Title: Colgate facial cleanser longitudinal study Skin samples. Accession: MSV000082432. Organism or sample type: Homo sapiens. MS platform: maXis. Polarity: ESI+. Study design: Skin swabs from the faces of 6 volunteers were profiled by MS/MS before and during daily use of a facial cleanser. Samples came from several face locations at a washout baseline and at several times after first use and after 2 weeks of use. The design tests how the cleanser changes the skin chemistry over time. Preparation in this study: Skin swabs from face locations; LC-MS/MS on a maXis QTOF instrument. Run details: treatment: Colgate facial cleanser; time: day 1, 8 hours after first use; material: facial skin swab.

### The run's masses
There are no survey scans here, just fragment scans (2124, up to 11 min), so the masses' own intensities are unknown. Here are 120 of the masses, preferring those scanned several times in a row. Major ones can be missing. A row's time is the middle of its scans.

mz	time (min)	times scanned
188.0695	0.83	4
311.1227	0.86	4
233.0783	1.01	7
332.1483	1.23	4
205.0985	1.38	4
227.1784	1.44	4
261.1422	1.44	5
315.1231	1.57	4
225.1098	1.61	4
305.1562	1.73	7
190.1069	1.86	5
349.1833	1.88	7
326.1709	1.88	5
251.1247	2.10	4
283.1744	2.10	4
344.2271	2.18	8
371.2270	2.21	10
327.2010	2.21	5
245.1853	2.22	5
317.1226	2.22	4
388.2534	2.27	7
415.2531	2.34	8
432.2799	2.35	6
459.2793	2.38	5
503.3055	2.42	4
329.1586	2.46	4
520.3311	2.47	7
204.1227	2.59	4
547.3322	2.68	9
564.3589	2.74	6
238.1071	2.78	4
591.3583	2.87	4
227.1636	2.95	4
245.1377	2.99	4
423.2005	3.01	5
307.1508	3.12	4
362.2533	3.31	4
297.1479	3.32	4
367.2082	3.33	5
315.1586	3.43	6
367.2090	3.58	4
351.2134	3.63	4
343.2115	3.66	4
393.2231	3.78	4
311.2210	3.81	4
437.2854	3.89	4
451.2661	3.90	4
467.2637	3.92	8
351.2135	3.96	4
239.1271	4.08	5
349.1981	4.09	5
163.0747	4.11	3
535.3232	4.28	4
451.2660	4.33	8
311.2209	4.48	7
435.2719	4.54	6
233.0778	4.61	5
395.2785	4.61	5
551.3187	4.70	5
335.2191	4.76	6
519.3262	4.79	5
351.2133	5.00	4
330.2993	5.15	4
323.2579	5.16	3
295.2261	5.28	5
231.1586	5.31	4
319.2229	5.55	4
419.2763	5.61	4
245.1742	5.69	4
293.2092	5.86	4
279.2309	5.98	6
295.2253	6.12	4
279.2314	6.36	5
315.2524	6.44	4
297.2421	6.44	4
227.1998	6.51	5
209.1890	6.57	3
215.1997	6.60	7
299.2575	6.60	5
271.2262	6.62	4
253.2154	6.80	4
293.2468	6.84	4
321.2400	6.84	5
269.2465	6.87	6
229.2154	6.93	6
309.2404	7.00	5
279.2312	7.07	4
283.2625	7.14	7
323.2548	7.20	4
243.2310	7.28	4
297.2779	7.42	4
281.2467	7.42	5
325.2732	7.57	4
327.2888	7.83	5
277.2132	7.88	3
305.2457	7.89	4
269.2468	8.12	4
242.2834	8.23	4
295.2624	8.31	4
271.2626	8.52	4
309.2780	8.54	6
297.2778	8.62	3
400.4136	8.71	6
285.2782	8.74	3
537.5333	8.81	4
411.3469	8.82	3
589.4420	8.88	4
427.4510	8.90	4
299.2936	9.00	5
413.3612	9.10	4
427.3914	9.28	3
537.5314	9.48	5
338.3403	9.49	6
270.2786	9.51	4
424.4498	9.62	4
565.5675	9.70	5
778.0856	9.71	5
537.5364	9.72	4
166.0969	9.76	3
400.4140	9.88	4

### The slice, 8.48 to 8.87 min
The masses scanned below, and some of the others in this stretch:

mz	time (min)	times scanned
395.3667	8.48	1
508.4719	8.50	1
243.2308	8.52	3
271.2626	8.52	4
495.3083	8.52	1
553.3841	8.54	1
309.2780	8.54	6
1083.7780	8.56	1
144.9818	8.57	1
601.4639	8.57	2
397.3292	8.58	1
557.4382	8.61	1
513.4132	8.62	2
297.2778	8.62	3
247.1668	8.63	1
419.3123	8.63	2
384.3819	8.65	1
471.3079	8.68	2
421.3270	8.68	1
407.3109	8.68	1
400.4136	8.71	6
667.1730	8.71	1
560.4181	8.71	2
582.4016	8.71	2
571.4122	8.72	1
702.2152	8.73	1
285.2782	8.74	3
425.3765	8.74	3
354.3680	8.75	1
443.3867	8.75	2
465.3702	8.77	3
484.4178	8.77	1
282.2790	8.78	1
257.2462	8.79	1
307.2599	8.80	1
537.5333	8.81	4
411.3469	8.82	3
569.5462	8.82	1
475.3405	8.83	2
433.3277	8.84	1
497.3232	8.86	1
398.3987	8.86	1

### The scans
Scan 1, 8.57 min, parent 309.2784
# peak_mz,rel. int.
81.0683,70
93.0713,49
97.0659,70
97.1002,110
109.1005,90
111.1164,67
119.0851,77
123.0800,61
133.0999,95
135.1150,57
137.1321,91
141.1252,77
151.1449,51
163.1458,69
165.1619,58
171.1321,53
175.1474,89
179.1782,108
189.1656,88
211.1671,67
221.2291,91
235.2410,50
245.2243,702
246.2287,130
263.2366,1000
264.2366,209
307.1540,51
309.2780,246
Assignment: Ion C20H37O2+, likely [M+H]+ of C20H36O2; structure open. Likely class: Fatty Acyls.
Peak formulas, by exact mass:
  309.2780 C20H37O2+ (precursor)
  263.2366 C18H31O+ (loss of C2H6O)
  245.2243 C18H29+
  235.2410 C17H31+ (loss of C3H6O2)
  211.1671 C13H23O2+ (loss of C7H14)
  179.1782 C13H23+
  165.1619 C12H21+
  137.1321 C10H17+
  135.1150 C10H15+
  133.0999 C10H13+
  123.0800 C8H11O+
  119.0851 C9H11+
  111.1164 C8H15+
  109.1005 C8H13+
  97.1002 C7H13+
  81.0683 C6H9+

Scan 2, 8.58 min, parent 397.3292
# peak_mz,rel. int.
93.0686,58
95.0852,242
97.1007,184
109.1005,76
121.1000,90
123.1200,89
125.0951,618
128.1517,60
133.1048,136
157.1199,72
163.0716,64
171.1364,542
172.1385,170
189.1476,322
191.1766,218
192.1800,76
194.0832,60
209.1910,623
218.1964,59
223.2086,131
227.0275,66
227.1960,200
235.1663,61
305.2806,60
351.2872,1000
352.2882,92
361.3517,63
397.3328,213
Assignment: Ion C24H45O4+, likely [M+H]+ of C24H44O4; structure open. Likely class: Fatty Acyls.
Peak formulas, by exact mass:
  397.3328 C24H45O4+ (precursor)
  351.2872 C22H39O3+ (loss of C2H6O)
  305.2806 C21H37O+ (loss of C3H8O3)
  189.1476 C10H21O3+
  171.1364 C10H19O2+
  125.0951 C8H13O+
  121.1000 C9H13+
  109.1005 C8H13+
  97.1007 C7H13+
  95.0852 C7H11+
  93.0686 C7H9+

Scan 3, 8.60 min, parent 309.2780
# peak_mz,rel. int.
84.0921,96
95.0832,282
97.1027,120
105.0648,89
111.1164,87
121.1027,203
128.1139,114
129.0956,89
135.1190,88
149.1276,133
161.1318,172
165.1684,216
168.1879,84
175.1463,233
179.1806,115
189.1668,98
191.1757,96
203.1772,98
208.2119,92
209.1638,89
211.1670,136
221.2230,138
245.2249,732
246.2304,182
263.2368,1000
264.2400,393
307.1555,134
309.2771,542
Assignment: Likely the lipid FA 18:2 ethyl ester (C20H36O2, [M+H]+).

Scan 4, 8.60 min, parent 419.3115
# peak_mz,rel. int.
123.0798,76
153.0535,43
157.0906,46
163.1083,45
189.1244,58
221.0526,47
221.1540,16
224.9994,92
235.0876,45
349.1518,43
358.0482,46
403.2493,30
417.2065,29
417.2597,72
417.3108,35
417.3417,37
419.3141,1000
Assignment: Elutes with scan 2, and together they fit one molecule, C24H44O4, as [M+H]+ there and [M+Na]+ here. From this scan alone: Tentative composition C26H43O4+. A better scan would help confirm this.

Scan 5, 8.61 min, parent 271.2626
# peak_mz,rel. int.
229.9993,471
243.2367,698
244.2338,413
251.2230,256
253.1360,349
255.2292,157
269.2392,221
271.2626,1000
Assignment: Tentative composition C17H35O2+.

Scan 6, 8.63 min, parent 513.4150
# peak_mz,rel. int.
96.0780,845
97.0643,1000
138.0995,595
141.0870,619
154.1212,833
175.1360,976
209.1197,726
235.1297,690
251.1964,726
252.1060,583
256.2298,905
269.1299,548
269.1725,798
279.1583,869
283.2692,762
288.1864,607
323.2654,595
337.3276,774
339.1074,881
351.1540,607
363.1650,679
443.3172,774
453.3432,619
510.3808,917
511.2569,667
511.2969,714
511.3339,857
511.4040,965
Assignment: Tentative composition C28H58NaO6+. Another ion of the same compound would help confirm this.

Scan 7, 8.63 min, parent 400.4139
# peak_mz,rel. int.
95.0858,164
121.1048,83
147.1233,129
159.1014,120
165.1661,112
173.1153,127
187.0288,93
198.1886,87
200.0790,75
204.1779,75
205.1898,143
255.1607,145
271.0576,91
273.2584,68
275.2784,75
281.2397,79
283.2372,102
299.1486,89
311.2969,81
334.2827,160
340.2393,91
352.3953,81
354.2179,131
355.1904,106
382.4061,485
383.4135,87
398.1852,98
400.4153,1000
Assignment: Tentative composition C25H54NO2+.

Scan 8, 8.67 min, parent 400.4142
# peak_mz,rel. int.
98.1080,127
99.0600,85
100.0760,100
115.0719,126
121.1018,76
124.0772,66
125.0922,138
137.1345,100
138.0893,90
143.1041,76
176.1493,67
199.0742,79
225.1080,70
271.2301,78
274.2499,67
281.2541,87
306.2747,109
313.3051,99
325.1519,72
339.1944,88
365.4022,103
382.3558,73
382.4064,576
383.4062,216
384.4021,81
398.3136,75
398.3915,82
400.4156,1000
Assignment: Tentative composition C25H54NO2+.

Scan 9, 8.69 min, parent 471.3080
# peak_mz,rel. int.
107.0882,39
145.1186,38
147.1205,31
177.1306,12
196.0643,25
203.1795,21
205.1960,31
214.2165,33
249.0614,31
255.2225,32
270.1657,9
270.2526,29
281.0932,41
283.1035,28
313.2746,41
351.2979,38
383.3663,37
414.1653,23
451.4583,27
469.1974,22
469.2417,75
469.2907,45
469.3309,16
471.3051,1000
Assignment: Tentative composition C27H44NaO5+. Another ion of the same compound would help confirm this.

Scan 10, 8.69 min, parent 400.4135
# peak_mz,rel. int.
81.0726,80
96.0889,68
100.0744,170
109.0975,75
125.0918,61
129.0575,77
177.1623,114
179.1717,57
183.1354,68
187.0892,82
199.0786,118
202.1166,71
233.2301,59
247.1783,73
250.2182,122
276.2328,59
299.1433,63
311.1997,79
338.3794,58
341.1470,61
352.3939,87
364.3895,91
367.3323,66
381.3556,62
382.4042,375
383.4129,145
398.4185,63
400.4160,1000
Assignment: Tentative composition C25H54NO2+.

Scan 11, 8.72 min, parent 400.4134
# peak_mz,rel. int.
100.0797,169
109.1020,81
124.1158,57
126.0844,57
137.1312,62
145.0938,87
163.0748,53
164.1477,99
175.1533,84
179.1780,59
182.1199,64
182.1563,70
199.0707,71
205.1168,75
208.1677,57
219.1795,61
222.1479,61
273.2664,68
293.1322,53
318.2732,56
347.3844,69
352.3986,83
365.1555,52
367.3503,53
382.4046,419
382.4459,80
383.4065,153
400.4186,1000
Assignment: Fragments with one fitting formula: 109.1020 C8H13+. No formula scored well. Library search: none.

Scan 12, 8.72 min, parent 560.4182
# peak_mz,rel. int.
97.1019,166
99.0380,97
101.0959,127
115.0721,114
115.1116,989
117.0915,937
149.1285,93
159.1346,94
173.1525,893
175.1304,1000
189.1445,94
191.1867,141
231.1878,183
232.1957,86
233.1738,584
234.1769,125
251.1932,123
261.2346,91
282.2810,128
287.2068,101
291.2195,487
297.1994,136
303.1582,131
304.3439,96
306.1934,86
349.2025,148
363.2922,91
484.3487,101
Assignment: Fragments with one fitting formula: 117.0915 C6H13O2+, 97.1019 C7H13+. No formula scored well. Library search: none.

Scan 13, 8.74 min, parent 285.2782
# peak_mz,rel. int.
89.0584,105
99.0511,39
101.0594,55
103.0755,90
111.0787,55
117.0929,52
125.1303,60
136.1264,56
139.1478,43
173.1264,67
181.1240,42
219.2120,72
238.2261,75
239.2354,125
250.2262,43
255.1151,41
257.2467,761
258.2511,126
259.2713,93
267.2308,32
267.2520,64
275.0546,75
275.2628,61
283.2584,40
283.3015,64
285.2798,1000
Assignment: Tentatively ethyl hexadecanoate, CCCCCCCCCCCCCCCC(=O)OCC or a related isomer (C18H36O2, [M+H]+). Likely class: Fatty Acyls.
Peak formulas, by exact mass:
  285.2798 C18H37O2+ (precursor)
  257.2467 C16H33O2+ (loss of C2H4)
  239.2354 C16H31O+ (loss of C2H6O)
  139.1478 C10H19+
  111.0787 C7H11O+
  103.0755 C5H11O2+
  101.0594 C5H9O2+

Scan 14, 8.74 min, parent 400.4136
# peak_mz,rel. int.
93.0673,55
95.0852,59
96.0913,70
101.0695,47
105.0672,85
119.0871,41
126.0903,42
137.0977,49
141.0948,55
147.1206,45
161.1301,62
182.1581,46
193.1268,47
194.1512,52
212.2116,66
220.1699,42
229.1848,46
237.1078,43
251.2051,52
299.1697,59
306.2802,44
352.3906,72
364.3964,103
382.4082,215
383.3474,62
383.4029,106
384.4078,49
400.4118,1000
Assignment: Tentative composition C25H54NO2+. A better scan would help confirm this.

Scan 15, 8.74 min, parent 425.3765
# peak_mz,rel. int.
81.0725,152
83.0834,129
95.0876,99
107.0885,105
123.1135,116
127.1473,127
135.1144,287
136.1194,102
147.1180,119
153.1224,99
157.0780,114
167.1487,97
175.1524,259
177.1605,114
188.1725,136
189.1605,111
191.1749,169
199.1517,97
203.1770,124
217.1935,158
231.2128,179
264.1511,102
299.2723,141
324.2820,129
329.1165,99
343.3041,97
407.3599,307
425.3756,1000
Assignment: The ion is C30H49O+.

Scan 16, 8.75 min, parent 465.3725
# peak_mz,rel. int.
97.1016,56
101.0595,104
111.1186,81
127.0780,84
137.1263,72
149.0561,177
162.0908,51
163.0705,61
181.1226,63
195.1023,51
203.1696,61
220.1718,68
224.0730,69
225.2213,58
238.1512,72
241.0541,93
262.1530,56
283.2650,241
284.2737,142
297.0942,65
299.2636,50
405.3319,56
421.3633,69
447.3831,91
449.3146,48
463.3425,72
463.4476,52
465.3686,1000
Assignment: Tentative composition C30H50NaO2+. Another ion of the same compound would help confirm this.

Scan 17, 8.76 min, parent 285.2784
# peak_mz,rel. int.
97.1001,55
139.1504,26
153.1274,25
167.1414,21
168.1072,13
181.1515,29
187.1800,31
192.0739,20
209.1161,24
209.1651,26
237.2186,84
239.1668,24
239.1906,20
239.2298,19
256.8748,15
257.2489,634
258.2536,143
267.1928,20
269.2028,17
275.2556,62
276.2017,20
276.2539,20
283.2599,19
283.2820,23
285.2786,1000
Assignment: The ion is C18H37O2+. A better scan would help confirm this.

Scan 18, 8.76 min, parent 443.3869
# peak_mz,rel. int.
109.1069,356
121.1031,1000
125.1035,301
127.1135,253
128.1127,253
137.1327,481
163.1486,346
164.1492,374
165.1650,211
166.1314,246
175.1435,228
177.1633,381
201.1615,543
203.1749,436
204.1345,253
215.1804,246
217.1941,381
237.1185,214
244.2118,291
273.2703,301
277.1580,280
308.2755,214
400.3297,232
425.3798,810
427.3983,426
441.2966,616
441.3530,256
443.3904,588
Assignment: The ion is C30H51O2+. Much of the strong signal is not assigned to this ion.

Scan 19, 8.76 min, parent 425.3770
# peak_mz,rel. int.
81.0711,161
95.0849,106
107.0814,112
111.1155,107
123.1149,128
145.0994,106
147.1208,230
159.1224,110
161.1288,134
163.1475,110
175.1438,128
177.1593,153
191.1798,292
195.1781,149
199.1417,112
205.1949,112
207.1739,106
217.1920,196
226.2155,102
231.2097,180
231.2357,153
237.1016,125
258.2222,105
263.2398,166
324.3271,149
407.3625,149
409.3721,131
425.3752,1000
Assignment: The ion is C30H49O+.

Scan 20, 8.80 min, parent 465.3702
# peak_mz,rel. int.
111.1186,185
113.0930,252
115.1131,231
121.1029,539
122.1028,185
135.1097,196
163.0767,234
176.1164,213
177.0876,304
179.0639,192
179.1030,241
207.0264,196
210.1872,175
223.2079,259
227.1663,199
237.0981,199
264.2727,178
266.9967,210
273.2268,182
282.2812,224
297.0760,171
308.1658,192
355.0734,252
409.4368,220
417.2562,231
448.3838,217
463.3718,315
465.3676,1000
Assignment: Tentative composition C30H50NaO2+. Another ion of the same compound would help confirm this. Much of the strong signal is not assigned to this ion.

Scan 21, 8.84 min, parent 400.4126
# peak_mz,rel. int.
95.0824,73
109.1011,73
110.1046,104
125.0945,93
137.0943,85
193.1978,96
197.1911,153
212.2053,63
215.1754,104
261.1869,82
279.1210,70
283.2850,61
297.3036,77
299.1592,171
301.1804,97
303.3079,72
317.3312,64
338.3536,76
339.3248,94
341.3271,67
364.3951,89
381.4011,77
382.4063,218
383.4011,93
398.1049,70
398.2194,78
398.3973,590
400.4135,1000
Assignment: Tentative composition C25H54NO2+. A better scan would help confirm this.

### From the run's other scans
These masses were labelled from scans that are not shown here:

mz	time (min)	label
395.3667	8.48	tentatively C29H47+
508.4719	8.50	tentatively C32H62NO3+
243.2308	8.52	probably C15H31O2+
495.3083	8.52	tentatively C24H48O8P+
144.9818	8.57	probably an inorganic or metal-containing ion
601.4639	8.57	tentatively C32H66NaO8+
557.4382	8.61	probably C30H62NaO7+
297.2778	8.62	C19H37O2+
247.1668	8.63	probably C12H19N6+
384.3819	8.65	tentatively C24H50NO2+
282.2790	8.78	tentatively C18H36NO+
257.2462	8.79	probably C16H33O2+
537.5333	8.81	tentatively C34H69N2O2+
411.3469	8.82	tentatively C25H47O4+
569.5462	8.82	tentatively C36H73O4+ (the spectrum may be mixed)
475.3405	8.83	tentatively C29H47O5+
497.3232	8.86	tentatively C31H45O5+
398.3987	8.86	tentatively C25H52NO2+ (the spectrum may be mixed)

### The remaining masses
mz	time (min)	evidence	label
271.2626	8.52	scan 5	tentatively C17H35O2+
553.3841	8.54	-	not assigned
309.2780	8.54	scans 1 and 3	likely FA 18:2 ethyl ester, C20H36O2 [M+H]+
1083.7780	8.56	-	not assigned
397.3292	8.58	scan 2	probably C24H44O4 [M+H]+
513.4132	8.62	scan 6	tentatively C28H58NaO6+
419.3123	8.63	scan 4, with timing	tentatively C26H43O4+, though it may just be [M+Na]+ of the molecule that gives 397.3292 (C24H44O4)
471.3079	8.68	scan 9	tentatively C27H44NaO5+
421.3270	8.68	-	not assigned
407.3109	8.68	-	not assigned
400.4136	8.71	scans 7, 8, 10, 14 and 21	tentatively C25H54NO2+
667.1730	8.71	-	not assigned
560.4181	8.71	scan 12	not assigned
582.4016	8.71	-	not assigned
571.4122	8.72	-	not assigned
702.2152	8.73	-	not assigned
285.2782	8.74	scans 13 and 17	tentatively ethyl hexadecanoate or an isomer, C18H36O2 [M+H]+
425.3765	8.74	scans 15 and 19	probably C30H49O+
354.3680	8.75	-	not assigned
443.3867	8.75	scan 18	probably C30H51O2+ (the spectrum may be mixed)
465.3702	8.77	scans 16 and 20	tentatively C30H50NaO2+
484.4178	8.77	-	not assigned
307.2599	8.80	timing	probably [M+Na]+ of the molecule that gives 285.2782 (tentatively ethyl hexadecanoate or an isomer)
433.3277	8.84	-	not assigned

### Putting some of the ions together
- At 8.74 min, 2 masses probably come from one molecule, tentatively ethyl hexadecanoate or an isomer (C18H36O2): 285.2782 [M+H]+ and 307.2599 [M+Na]+.